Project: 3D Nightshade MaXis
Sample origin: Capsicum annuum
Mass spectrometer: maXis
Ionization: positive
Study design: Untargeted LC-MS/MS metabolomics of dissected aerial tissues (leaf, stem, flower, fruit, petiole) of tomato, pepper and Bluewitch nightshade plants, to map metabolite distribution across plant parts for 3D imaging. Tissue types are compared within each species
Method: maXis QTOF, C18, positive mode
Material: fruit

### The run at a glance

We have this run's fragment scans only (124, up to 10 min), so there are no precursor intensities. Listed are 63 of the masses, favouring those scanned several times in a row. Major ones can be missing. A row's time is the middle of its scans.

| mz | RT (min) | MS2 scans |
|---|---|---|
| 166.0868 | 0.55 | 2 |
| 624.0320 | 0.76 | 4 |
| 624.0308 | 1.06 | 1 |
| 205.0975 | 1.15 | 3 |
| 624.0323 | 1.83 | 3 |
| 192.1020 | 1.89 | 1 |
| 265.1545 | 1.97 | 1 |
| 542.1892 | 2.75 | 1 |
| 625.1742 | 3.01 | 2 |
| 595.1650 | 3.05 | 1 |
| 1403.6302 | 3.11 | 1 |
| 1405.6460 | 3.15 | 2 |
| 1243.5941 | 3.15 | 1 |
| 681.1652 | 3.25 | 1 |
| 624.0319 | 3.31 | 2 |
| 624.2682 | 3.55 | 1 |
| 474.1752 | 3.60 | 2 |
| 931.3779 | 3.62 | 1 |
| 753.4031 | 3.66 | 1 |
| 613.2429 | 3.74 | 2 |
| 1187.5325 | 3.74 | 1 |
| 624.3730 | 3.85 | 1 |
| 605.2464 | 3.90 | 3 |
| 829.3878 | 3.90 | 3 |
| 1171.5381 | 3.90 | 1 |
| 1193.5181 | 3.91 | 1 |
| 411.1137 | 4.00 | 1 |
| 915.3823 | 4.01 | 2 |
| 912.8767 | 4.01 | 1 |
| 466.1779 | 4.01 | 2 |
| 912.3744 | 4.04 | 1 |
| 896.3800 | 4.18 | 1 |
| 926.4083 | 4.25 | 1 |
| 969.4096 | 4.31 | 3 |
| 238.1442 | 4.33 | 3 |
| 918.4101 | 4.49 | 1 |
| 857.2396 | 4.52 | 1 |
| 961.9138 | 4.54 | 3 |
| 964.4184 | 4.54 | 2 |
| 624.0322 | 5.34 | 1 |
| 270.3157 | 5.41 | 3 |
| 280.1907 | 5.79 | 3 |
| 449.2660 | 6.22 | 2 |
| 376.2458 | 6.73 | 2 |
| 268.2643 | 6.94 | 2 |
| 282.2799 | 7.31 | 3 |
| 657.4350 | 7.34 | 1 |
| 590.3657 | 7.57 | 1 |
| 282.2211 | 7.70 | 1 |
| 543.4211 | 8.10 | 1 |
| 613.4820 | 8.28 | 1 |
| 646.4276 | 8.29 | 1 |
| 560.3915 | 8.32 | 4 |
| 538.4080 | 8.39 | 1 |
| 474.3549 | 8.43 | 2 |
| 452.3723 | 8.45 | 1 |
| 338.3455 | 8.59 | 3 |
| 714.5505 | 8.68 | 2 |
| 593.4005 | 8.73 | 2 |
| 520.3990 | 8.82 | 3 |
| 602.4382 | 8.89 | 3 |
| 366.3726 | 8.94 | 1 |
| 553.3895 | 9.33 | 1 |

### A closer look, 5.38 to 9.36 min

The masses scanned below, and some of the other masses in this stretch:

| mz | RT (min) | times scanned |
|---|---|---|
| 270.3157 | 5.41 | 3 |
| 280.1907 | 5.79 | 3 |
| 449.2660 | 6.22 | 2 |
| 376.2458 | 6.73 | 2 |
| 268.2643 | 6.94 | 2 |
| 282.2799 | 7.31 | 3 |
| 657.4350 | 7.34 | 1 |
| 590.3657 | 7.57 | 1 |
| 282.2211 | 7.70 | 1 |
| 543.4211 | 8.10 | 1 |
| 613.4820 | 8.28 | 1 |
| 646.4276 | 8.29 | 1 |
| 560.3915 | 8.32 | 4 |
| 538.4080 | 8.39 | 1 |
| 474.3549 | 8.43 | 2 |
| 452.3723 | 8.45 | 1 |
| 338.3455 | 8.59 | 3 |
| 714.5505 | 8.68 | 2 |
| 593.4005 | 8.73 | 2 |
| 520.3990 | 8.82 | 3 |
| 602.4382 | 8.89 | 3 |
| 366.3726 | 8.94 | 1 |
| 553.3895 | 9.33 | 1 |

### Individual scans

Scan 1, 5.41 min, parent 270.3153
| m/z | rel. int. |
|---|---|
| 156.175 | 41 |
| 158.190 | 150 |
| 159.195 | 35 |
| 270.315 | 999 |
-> [M]+ of C18H40N, probably Dimethyldioctylammonium, CCCCCCCC[N+](C)(C)CCCCCCCC. (p = 0.83).
Structure candidates for C18H40N [M]+, most likely first: Dimethyldioctylammonium, CCCCCCCC[N+](C)(C)CCCCCCCC 83%; something else 17%
Peaks: 156.175 C10H22N+; 158.190 C10H24N+; 270.315 C18H40N+ precursor

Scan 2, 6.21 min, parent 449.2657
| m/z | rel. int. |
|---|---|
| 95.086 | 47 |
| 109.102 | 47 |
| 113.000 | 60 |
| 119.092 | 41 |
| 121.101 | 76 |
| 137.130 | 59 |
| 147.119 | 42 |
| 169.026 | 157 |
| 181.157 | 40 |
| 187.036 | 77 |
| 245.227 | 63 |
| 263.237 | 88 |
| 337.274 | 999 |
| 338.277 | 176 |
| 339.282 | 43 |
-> [M+H]+ of C22H41O7P; a weak lead is CCCCCC=CCC=CCCCCCCCC(=O)OCC(O)COP(=O)(O)OC or something close to it. (p = 0.60). Likely class: Glycerophospholipids.
Peaks: 95.086 C7H11+; 109.102 C8H13+; 113.000 CH6O4P+; 121.101 C9H13+; 169.026 C4H10O5P+; 181.157 C12H21O+; 187.036 C4H12O6P+; 245.227 C18H29+; 263.237 C18H31O+; 337.274 C21H37O3+

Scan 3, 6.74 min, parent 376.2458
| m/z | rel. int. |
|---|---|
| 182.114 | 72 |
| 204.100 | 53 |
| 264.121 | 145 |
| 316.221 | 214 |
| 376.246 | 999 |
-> Best ion formula, uncertain: C20H35NNaO4+. (p = 0.72).
Peaks: 182.114 C8H17NNaO2+; 264.121 C12H19NNaO4+; 376.246 C20H35NNaO4+ precursor

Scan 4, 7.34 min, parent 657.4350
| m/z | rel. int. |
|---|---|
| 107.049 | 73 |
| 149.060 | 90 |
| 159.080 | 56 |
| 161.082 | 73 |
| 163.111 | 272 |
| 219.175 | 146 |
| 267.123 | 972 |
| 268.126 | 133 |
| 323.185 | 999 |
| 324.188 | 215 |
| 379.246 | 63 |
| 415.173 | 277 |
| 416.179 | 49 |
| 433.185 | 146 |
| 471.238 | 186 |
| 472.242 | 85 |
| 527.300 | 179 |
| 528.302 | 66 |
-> Tentatively CC(C)(C)c1cc(CCC(=O)OCC(CO)(CO)COC(=O)CCc2cc(C(C)(C)C)c(O)c(C(C)(C)C)c2)cc(C(C)(C)C)c1O (C39H60O8, [M+H]+). (p = 0.65).
Structure candidates for C39H60O8 [M+H]+, most likely first: CC(C)(C)c1cc(CCC(=O)OCC(CO)(CO)COC(=O)CCc2cc(C(C)(C)C)c(O)c(C(C)(C)C)c2)cc(C(C)(C)C)c1O 65%; CC(C)(C)c1cc(CCC(=O)OCC(C)(COC(=O)CCc2cc(C(C)(C)C)c(O)c(C(C)(C)C)c2)C(O)O)cc(C(C)(C)C)c1O 7%; something else 28%
Peaks: 107.049 C7H7O+; 149.060 C9H9O2+; 159.080 C11H11O+; 163.111 C11H15O+; 219.175 C15H23O+; 267.123 C14H19O5+; 323.185 C18H27O5+; 379.246 C22H35O5+; 415.173 C23H27O7+; 433.185 C23H29O8+; 471.238 C27H35O7+; 527.300 C31H43O7+

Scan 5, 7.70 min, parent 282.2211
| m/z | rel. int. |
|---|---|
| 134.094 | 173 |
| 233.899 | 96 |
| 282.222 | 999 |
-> The ion is C20H28N+. A better scan would help confirm this.

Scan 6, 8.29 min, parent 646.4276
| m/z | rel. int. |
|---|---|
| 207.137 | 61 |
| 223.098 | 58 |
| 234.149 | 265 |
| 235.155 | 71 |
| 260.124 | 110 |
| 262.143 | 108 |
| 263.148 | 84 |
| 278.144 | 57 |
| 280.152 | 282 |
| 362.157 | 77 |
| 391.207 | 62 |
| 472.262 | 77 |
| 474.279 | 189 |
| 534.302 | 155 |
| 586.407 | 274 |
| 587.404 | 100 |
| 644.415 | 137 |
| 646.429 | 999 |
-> Best ion formula, uncertain: C35H61NNaO8+. A better scan would help confirm this. (p = 0.76).
Peaks: 234.149 C14H20NO2+; 260.124 C13H19NNaO3+; 263.148 C12H23O6+; 362.157 C17H25NNaO6+; 391.207 C20H32NaO6+; 474.279 C25H41NNaO6+; 534.302 C27H45NNaO8+; 586.407 C33H57NNaO6+ (loss of C2H4O2); 646.429 C35H61NNaO8+ precursor

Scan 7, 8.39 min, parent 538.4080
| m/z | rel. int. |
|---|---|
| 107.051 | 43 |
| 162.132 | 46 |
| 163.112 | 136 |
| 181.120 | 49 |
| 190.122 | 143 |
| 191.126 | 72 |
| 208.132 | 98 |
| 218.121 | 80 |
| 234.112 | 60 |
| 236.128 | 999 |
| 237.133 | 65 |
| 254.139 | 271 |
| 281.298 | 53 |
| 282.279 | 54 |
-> Best ion formula, uncertain: C31H56NO6+. (p = 0.65).
Peaks: 163.112 C11H15O+; 190.122 C12H16NO+; 208.132 C12H18NO2+; 234.112 C13H16NO3+; 236.128 C13H18NO3+; 254.139 C13H20NO4+; 282.279 C18H36NO+

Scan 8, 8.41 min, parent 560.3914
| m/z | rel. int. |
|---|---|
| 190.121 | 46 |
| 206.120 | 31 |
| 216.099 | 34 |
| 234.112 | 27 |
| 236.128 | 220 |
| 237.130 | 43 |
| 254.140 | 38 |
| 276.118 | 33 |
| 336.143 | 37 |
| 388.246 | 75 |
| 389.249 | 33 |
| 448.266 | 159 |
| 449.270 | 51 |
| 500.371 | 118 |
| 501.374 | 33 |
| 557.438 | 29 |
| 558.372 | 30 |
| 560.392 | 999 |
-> Likely formula C31H55NO6 ([M+Na]+, ion C31H55NNaO6+). (p = 0.81).
Peaks: 216.099 C11H15NNaO2+; 234.112 C13H16NO3+; 236.128 C13H18NO3+; 254.140 C13H20NO4+; 276.118 C13H19NNaO4+; 336.143 C15H23NNaO6+; 388.246 C21H35NNaO4+; 448.266 C23H39NNaO6+; 500.371 C29H51NNaO4+ (loss of C2H4O2); 560.392 C31H55NNaO6+ precursor

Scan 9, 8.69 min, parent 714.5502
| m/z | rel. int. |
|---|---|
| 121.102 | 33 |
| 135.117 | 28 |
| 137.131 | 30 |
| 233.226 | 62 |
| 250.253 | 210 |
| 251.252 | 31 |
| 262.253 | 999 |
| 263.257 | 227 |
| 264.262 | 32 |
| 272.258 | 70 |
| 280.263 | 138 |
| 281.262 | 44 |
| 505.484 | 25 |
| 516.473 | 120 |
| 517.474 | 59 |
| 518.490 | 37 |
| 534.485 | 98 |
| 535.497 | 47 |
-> Tentatively the lipid HexCer 34:2;O3 (C40H75NO9, [M+H]+). (p = 0.53).
Peaks: 233.226 C17H29+; 250.253 C17H32N+; 262.253 C18H32N+; 272.258 C16H34NO2+; 280.263 C18H34NO+; 517.474 C38H61+; 534.485 C34H64NO3+

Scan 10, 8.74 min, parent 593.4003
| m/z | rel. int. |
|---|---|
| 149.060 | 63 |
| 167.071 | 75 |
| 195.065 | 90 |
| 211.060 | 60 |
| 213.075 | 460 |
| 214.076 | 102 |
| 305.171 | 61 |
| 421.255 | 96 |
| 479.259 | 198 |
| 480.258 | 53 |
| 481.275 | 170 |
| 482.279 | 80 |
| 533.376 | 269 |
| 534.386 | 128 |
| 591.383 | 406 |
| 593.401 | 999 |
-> Tentatively tris(2-ethylhexyl) 2-acetyloxypropane-1,2,3-tricarboxylate, CCCCC(CC)COC(=O)CC(CC(=O)OCC(CC)CCCC)(OC(C)=O)C(=O)OCC(CC)CCCC (C32H58O8, [M+Na]+). (p = 0.58).
Structure candidates for C32H58O8 [M+Na]+, most likely first: tris(2-ethylhexyl) 2-acetyloxypropane-1,2,3-tricarboxylate, CCCCC(CC)COC(=O)CC(CC(=O)OCC(CC)CCCC)(OC(C)=O)C(=O)OCC(CC)CCCC 58%; CC(=O)OC(CC(=O)OCCCCCC(C)C)(CC(=O)OCCCCCC(C)C)C(=O)OCCCCCC(C)C 6%; something else 36%
Peaks: 149.060 C9H9O2+; 167.071 C9H11O3+; 195.065 C10H11O4+; 211.060 C10H11O5+; 213.075 C10H13O5+; 305.171 C16H26NaO4+; 421.255 C22H38NaO6+; 479.259 C24H40NaO8+; 481.275 C24H42NaO8+; 593.401 C32H58NaO8+ precursor

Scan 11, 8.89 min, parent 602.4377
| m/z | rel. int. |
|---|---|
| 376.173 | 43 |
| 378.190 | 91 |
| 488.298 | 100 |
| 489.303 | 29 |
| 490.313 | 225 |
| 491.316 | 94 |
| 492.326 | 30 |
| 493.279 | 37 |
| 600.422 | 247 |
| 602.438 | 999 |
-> Best ion formula, uncertain: C34H61NNaO6+. A better scan would help confirm this. (p = 0.86).
Peaks: 376.173 C18H27NNaO6+; 378.190 C18H29NNaO6+; 488.298 C26H43NNaO6+; 490.313 C26H45NNaO6+; 492.326 C26H47NNaO6+; 602.438 C34H61NNaO6+ precursor

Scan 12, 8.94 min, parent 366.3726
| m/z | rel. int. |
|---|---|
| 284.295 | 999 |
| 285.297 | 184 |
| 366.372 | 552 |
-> [M+H]+ of C24H47NO; a weak lead is N-cyclohexyloctadecanamide, CCCCCCCCCCCCCCCCCC(=O)NC1CCCCC1 or something close to it. (p = 0.66).
Peaks: 284.295 C18H38NO+ (loss of C6H10); 366.372 C24H48NO+ precursor

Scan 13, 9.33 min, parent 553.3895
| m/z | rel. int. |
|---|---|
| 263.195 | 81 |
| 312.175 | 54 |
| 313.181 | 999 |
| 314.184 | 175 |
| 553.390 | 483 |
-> Likely formula C30H58O5S ([M+Na]+, ion C30H58NaO5S+). (p = 0.71).
Structure candidates for C30H58O5S [M+Na]+, most likely first: Didodecyl 3,3'-sulphinylbispropionate, CCCCCCCCCCCCOC(=O)CC[S+]([O-])CCC(=O)OCCCCCCCCCCCC 37%; something else 63%

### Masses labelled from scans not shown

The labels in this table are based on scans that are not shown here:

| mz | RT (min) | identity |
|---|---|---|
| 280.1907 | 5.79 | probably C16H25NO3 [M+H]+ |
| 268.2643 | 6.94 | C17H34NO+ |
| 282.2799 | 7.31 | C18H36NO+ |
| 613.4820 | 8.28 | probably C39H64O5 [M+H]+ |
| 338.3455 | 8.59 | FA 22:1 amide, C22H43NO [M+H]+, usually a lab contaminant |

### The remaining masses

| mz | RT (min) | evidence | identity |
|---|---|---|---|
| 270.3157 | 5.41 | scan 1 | likely Dimethyldioctylammonium, C18H40N [M]+, usually a lab contaminant |
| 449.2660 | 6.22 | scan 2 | tentatively CCCCCC=CCC=CCCCCCCCC(=O)OCC(O)COP(=O)(O)OC or an isomer, C22H41O7P [M+H]+ |
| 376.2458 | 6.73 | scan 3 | tentatively C20H35NNaO4+ |
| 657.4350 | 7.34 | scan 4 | tentatively CC(C)(C)c1cc(CCC(=O)OCC(CO)(CO)COC(=O)CCc2cc(C(C)(C)C)c(O)c(C(C)(C)C)c2)cc(C(C)(C)C)c1O, C39H60O8 [M+H]+, usually a lab contaminant |
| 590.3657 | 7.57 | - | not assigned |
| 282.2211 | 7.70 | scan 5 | probably C20H28N+ |
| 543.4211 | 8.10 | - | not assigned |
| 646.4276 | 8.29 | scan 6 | tentatively C35H61NNaO8+ |
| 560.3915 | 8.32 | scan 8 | probably C31H55NO6 [M+Na]+ |
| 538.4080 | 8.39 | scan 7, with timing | probably [M+H]+ of the molecule that gives 560.3915 (C31H55NO6) |
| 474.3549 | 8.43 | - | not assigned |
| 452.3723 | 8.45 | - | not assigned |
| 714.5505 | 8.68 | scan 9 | tentatively HexCer 34:2;O3, C40H75NO9 [M+H]+ |
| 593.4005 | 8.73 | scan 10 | tentatively tris(2-ethylhexyl) 2-acetyloxypropane-1,2,3-tricarboxylate, C32H58O8 [M+Na]+, usually a lab contaminant |
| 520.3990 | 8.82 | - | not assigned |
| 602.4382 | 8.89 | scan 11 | tentatively C34H61NNaO6+ |
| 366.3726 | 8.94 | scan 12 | tentatively N-cyclohexyloctadecanamide or an isomer, C24H47NO [M+H]+, usually a lab contaminant |
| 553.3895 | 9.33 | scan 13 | probably C30H58O5S [M+Na]+ |

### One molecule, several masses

- At 8.32 min, 2 masses probably come from one molecule, C31H55NO6: 560.3915 [M+Na]+ and 538.4080 [M+H]+.